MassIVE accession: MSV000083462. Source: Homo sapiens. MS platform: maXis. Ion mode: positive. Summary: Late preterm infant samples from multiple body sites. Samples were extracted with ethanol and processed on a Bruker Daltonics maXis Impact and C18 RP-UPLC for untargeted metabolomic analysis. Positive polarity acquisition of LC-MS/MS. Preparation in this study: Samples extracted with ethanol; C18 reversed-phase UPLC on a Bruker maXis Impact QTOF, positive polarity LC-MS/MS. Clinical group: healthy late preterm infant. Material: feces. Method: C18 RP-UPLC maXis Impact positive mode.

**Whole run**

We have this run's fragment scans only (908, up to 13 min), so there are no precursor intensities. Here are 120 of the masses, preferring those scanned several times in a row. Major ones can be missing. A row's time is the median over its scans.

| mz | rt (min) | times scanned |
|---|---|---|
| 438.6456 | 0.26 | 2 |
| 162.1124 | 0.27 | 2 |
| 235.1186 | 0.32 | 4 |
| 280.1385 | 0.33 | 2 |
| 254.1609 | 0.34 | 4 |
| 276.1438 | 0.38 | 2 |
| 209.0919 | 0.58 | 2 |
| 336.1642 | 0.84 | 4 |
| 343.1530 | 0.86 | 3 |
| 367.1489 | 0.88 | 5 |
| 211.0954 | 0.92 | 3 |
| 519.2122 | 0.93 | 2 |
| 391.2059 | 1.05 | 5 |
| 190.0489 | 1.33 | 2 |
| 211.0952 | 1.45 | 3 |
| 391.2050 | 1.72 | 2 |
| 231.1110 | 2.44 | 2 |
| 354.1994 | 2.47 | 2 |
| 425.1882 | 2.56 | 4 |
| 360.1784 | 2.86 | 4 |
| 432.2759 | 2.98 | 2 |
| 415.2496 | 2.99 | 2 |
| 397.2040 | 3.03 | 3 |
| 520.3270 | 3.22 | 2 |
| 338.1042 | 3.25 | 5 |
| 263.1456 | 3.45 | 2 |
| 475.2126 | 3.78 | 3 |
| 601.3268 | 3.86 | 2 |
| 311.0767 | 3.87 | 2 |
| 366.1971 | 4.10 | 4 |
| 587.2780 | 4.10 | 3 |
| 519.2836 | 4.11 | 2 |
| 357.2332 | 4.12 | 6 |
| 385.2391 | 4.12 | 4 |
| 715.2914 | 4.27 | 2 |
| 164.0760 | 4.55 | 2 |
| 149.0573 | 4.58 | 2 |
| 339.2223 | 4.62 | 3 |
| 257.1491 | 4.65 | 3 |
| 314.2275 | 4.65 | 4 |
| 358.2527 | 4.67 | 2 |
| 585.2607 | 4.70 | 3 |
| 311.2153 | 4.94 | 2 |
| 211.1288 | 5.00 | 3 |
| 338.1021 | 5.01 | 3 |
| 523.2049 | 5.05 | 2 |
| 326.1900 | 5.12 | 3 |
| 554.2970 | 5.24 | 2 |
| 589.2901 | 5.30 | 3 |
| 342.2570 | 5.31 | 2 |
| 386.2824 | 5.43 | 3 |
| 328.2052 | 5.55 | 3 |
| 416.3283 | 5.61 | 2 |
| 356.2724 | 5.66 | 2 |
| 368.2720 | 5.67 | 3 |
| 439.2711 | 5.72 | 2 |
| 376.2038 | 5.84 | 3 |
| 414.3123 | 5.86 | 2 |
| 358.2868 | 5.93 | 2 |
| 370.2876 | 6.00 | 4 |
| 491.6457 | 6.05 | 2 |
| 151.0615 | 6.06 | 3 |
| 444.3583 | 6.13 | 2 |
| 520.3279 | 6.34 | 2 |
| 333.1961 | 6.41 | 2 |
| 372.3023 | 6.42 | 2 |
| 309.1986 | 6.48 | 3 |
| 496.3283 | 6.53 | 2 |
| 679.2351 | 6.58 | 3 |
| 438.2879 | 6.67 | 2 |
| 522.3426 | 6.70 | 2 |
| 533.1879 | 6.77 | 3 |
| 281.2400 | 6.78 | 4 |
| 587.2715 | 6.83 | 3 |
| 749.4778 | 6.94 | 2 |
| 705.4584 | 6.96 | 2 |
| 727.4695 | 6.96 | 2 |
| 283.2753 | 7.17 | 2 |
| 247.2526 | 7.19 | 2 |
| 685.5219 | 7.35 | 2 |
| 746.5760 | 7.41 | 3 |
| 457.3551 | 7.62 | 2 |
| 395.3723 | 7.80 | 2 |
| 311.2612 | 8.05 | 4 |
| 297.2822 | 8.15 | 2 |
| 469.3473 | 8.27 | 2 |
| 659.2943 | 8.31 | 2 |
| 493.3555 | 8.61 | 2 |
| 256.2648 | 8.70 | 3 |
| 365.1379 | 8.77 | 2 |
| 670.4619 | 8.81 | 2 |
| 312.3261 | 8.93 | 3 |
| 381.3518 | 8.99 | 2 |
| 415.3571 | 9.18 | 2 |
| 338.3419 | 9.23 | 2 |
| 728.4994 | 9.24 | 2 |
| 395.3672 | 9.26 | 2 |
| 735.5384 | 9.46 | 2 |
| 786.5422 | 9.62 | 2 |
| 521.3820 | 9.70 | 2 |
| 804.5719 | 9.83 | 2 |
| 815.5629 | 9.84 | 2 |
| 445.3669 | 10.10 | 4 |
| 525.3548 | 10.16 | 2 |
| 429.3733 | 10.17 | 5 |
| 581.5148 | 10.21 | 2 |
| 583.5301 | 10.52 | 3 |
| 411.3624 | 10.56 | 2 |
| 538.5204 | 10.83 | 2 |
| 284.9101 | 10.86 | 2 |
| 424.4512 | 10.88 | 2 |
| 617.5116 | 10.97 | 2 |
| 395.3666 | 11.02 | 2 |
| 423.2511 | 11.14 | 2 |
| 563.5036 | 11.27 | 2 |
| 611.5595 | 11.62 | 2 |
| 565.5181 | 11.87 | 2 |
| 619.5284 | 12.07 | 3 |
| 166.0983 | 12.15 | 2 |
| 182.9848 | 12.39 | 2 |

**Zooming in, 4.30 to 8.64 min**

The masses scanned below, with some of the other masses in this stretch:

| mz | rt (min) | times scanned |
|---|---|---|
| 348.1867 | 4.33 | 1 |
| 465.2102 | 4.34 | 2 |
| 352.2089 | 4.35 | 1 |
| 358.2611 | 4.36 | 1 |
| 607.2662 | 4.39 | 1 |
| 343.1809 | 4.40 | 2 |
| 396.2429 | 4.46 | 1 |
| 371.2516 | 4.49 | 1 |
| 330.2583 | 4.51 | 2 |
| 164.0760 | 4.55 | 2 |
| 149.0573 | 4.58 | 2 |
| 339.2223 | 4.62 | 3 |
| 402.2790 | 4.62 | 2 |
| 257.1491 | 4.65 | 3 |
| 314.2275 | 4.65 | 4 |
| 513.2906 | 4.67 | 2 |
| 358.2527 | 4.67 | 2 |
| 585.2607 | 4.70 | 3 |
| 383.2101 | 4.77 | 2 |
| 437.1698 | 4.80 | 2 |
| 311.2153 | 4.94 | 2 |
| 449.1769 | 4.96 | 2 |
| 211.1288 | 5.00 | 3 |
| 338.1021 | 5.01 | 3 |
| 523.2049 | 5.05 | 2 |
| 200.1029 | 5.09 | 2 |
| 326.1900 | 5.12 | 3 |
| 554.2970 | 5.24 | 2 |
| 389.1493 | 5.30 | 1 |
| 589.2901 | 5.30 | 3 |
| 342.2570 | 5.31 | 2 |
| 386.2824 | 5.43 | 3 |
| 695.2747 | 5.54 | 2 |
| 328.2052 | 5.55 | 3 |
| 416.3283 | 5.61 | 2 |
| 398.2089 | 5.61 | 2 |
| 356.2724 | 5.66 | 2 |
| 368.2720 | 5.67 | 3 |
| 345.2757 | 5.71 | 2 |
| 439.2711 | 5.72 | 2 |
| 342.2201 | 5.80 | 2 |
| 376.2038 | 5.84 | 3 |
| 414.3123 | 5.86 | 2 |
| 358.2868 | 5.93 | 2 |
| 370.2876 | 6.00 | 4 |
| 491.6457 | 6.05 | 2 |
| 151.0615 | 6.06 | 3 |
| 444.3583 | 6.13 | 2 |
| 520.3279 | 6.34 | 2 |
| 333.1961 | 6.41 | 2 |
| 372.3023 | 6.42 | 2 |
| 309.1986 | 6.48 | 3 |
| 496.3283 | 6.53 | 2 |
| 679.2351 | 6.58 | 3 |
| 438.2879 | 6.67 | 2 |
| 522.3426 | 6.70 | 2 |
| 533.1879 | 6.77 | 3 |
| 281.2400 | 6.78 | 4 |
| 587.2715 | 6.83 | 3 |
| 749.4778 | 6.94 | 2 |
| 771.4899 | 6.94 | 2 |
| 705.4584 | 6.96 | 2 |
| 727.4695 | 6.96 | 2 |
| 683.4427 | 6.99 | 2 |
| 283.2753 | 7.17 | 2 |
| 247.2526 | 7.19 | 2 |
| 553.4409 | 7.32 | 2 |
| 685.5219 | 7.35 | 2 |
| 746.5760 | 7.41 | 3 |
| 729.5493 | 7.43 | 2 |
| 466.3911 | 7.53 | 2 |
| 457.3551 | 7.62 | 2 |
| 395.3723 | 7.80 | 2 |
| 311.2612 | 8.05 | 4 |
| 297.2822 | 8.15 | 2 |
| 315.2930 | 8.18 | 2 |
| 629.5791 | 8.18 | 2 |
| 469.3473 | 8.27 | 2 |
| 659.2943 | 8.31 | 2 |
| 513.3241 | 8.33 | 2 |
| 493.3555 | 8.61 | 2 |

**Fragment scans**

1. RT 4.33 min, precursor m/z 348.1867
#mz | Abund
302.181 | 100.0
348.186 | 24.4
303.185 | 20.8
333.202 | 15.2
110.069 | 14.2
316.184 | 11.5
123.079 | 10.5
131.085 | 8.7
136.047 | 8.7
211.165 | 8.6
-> Ion formula probably C18H26N3O4+. A better scan would help confirm this.

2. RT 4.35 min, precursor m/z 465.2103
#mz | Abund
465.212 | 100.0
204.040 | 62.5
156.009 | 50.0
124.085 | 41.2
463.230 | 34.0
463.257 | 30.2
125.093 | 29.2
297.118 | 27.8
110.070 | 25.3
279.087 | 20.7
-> Unknown.

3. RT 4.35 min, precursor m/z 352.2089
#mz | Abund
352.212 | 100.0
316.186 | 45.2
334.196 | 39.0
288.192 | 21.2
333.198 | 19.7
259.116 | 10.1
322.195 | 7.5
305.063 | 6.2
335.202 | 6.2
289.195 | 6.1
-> Ion formula probably C19H30NO5+. A better scan would help confirm this.

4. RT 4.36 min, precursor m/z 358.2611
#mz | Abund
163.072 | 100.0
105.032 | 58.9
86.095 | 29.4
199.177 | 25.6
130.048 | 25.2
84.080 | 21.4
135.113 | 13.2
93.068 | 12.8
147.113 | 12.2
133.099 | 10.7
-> Ion formula probably C19H36NO5+. A better scan would help confirm this. Some main peaks are unassigned, so the spectrum may be mixed.

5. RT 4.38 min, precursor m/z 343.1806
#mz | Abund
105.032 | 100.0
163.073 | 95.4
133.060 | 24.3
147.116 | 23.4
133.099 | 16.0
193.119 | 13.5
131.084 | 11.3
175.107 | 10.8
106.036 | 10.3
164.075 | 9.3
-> Unassigned.

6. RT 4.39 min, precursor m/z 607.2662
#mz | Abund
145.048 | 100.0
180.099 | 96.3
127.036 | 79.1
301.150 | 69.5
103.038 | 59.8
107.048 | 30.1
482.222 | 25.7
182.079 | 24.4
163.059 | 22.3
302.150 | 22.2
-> Likely formula C31H42O12 ([M+H]+, ion C31H43O12+). A better scan would help confirm this. Confidence 0.71.
Peaks:
103.038 C4H7O3+
107.048 C7H7O+
145.048 C6H9O4+
163.059 C6H11O5+
301.150 C11H25O9+

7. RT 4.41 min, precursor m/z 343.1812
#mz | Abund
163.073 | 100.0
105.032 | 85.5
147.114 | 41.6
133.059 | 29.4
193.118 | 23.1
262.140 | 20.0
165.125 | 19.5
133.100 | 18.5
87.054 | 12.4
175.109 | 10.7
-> Low-mass fragments fit 87.054 C3H7N2O+.

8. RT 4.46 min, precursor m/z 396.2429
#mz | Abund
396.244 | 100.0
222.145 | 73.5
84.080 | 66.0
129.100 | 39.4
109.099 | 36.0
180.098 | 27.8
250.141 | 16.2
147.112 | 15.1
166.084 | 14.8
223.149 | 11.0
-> Low-mass fragments fit 84.080 C5H10N+. Commonly read as 84.080 (lysine or pipecolate immonium), though other structures fit.

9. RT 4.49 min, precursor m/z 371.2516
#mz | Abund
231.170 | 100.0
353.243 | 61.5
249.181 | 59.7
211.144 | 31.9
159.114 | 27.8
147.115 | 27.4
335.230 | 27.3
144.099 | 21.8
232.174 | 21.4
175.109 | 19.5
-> Precursor loses H2O to 353.243, 2 H2O to 335.230. Ranked ion formulas (unconfirmed): C19H35N2O5+ 0.58. If right, neutral C19H34N2O5, [M+H]+. Under C19H35N2O5+: fragments: 353.243 C19H33N2O4+, 335.230 C19H31N2O3+, 249.181 C11H25N2O4+, 231.170 C11H23N2O3+, 211.144 C11H19N2O2+, 175.109 C7H15N2O3+, 159.114 C7H15N2O2+, 147.115 C11H15+.

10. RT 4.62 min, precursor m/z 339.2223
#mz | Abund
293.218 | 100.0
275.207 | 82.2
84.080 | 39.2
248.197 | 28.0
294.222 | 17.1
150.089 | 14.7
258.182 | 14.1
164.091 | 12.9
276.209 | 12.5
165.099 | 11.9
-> Precursor loses CH2O2 to 293.218, CH2O2 + H2O to 275.207. Low-mass fragments fit 84.080 C5H10N+. Commonly read as 84.080 (lysine or pipecolate immonium), though other structures fit.

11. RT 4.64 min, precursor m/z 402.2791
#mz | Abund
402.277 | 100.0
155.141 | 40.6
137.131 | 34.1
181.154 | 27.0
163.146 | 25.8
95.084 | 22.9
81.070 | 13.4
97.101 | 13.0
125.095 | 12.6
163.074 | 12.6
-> Low-mass fragments fit 97.101 C7H13+.

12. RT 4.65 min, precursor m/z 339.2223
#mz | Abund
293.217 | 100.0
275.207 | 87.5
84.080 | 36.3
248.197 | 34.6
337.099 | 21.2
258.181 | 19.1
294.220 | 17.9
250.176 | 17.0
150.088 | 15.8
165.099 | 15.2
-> Precursor loses CH2O2 to 293.217, CH2O2 + H2O to 275.207. Low-mass fragments fit 84.080 C5H10N+. Commonly read as 84.080 (lysine or pipecolate immonium), though other structures fit.

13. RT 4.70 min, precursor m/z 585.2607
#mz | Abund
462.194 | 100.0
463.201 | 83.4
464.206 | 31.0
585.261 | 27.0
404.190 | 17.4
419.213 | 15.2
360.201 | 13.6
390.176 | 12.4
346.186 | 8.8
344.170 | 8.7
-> Ranked ion formulas (unconfirmed): C22H41N4O14+ 0.09.

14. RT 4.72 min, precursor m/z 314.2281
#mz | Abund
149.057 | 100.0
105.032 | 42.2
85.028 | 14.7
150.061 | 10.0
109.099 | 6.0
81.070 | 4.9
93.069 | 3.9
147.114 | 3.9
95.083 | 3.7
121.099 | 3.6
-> Ion formula probably C17H32NO4+. A better scan would help confirm this. Some main peaks are unassigned, so the spectrum may be mixed.

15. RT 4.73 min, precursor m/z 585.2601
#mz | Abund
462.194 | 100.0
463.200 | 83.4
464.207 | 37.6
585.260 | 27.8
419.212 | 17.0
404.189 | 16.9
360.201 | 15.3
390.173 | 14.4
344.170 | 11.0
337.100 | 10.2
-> Ranked ion formulas (unconfirmed): C22H41N4O14+ 0.10.

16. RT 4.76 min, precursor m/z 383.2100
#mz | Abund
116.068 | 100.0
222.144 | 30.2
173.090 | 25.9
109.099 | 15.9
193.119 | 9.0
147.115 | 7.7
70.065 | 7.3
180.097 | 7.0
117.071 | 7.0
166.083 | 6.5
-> Low-mass fragments fit 70.065 C4H8N+. Ranked ion formulas (unconfirmed): C18H31N4O3S+ 0.21.

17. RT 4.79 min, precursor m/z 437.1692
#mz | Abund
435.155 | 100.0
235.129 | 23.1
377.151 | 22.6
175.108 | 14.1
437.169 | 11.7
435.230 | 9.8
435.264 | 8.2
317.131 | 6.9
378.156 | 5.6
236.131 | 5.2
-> Precursor loses C2H4O2 to 377.151. Ranked ion formulas (unconfirmed): C24H25N2O6+ 0.10.

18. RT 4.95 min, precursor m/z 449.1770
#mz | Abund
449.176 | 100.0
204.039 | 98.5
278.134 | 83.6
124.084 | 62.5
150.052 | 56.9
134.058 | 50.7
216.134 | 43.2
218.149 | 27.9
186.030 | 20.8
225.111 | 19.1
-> Ion formula probably C21H30NaO9+. A better scan would help confirm this. Confidence 0.78.

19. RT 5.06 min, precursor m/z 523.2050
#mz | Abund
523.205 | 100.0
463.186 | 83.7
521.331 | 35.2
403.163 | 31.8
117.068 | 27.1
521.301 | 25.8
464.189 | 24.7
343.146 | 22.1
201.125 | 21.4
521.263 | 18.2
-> Precursor loses C2H4O2 to 463.186, C6H12O6 to 343.146.

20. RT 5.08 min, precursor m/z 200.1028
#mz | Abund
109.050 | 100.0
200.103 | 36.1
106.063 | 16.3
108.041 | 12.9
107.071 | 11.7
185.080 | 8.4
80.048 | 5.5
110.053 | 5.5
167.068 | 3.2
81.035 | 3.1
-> Ion formula probably C8H14N3O3+. A better scan would help confirm this. Some main peaks are unassigned, so the spectrum may be mixed.

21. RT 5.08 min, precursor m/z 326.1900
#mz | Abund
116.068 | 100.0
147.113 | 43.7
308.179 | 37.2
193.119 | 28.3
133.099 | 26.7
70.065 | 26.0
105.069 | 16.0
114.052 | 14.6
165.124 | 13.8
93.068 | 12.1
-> Precursor loses H2O to 308.179. Low-mass fragments fit 70.065 C4H8N+. Commonly read as 70.065 (proline immonium), though other structures fit.

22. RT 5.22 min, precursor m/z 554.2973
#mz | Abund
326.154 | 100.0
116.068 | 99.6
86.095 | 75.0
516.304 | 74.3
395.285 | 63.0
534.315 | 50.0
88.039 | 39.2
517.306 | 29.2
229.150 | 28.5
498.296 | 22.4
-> Low-mass fragments fit 88.039 C3H6NO2+, 86.095 C5H12N+. Commonly read as 86.095 (leucine or isoleucine immonium), though other structures fit.

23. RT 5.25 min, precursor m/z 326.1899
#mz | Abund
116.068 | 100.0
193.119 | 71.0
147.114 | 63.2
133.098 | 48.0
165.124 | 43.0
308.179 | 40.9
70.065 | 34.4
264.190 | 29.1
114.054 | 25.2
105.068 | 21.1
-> Precursor loses H2O to 308.179. Low-mass fragments fit 70.065 C4H8N+. Commonly read as 70.065 (proline immonium), though other structures fit.

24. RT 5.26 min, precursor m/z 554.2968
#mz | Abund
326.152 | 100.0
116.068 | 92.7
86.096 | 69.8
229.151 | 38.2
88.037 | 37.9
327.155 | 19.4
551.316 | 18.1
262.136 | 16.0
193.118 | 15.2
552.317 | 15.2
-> Low-mass fragments fit 86.096 C5H12N+. Commonly read as 86.096 (leucine or isoleucine immonium), though other structures fit.

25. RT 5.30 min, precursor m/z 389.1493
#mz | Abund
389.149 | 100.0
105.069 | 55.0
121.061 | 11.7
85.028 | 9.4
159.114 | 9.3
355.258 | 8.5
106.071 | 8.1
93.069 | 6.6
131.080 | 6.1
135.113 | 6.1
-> Low-mass fragments fit 131.080 C5H11N2O2+. Ranked ion formulas (unconfirmed): C23H21N2O4+ 0.09.

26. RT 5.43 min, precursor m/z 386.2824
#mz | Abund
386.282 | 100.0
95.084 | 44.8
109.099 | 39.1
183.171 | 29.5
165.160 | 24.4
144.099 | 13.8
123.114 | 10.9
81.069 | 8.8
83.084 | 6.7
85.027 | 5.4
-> Low-mass fragments fit 83.084 C6H11+.

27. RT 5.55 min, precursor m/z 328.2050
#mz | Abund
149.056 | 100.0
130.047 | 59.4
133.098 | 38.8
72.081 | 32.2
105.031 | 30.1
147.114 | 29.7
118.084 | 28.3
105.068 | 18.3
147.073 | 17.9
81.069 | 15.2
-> Low-mass fragments fit 72.081 C4H10N+.

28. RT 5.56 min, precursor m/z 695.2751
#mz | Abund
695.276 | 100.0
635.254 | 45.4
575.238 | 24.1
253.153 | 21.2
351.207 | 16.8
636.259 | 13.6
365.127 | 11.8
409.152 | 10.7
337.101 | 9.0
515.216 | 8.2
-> Precursor loses C2H4O2 to 635.254, C6H12O6 to 515.216.

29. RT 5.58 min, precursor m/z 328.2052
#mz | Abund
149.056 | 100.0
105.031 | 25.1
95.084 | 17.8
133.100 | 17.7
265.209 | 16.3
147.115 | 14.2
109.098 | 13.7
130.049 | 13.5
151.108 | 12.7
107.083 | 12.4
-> No confident match or formula.

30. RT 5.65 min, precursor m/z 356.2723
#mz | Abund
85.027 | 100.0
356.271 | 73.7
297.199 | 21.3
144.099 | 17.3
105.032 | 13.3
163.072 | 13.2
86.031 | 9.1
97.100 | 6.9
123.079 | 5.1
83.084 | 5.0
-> Precursor loses C3H9N to 297.199. Low-mass fragments fit 97.100 C7H13+, 83.084 C6H11+.

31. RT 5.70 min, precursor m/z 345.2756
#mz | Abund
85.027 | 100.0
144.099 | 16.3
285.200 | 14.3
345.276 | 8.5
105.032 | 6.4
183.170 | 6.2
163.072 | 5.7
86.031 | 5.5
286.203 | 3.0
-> Ranked ion formulas (unconfirmed): C18H37N2O4+ 0.21; C23H37O2+ 0.20.

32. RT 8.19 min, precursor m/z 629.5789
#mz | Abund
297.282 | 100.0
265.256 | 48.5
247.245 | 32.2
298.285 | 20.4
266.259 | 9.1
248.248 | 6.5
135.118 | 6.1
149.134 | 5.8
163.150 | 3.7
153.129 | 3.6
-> Low-mass fragments fit 149.134 C11H17+, 135.118 C10H15+.

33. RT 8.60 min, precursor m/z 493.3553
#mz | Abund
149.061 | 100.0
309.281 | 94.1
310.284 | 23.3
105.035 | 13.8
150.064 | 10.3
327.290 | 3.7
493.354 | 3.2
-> Likely formula C29H48O6 ([M+H]+, ion C29H49O6+). A better scan would help confirm this. Confidence 0.88.
Ranked candidates for C29H48O6 [M+H]+:
CCCCCCC(O)CCCCCCCCCCC(=O)OCCOCCOC(=O)c1ccccc1 (in silico) (16%)
not listed (84%)
Peaks:
105.035 C7H5O+
149.061 C9H9O2+
309.281 C20H37O2+
493.354 C29H49O6+ precursor

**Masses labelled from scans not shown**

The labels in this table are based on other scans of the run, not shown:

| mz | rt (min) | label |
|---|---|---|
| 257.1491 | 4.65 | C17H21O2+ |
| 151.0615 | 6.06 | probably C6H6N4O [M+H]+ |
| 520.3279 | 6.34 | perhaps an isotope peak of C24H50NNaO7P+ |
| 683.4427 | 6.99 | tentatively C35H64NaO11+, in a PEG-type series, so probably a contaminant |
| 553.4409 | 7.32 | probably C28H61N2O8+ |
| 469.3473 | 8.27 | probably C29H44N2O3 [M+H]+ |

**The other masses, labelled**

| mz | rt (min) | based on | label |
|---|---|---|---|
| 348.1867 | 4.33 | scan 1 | tentatively C18H26N3O4+ |
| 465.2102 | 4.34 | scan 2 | unknown |
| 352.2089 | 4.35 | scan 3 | tentatively C19H30NO5+ |
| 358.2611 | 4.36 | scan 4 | tentatively C19H36NO5+ (the spectrum may be mixed) |
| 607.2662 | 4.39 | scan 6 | probably C31H42O12 [M+H]+ |
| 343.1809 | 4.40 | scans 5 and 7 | unknown |
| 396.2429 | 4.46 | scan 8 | unknown |
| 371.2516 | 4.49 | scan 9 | unknown |
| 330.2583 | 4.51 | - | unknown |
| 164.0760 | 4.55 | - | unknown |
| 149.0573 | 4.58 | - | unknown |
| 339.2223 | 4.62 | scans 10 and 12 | unknown |
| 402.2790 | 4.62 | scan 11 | unknown |
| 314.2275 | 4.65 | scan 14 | tentatively C17H32NO4+ (the spectrum may be mixed) |
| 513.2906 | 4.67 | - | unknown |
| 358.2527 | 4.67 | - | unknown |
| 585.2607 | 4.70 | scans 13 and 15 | unknown |
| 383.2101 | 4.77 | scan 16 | unknown |
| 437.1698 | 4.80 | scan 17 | unknown |
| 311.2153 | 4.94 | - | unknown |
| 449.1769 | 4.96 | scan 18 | tentatively C21H30NaO9+ |
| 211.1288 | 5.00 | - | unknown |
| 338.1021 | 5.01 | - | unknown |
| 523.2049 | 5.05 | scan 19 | unknown |
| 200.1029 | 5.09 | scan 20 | tentatively C8H14N3O3+ (the spectrum may be mixed) |
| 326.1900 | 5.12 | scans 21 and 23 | unknown |
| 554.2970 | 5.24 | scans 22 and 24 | unknown |
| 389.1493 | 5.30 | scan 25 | unknown |
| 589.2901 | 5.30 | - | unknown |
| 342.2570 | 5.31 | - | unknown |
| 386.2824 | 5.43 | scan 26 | unknown |
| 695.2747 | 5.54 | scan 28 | unknown |
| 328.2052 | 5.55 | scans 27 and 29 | unknown |
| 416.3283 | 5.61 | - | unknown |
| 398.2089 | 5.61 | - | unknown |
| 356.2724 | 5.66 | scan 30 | unknown |
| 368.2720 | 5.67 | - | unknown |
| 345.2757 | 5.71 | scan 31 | unknown |
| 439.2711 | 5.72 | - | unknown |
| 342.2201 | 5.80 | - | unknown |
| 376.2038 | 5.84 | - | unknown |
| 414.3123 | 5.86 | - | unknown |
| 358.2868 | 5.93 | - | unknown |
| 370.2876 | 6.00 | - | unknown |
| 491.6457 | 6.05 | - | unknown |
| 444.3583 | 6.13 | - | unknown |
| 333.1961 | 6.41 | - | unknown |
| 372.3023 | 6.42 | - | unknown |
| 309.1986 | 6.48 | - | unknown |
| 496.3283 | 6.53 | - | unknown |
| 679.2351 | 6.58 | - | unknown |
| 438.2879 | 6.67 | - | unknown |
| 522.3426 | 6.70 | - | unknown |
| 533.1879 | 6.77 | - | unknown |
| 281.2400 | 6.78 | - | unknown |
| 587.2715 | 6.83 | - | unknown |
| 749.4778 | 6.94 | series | likely an ethoxylated polymer, in a series with steps of C2H4O |
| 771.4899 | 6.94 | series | likely an ethoxylated polymer, in a series with steps of C2H4O |
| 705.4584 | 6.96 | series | likely an ethoxylated polymer, in a series with steps of C2H4O |
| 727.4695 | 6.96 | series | likely an ethoxylated polymer, in a series with steps of C2H4O |
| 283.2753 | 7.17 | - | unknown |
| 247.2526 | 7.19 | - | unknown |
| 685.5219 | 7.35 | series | likely an ethoxylated polymer, in a series with steps of C2H4O |
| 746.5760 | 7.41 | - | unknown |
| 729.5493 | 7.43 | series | likely an ethoxylated polymer, in a series with steps of C2H4O |
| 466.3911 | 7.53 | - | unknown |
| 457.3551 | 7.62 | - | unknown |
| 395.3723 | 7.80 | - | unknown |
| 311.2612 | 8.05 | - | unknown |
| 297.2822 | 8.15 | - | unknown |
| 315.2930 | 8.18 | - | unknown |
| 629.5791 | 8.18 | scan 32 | unknown |
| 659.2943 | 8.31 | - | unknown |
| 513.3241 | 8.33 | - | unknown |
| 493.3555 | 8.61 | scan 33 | probably C29H48O6 [M+H]+ |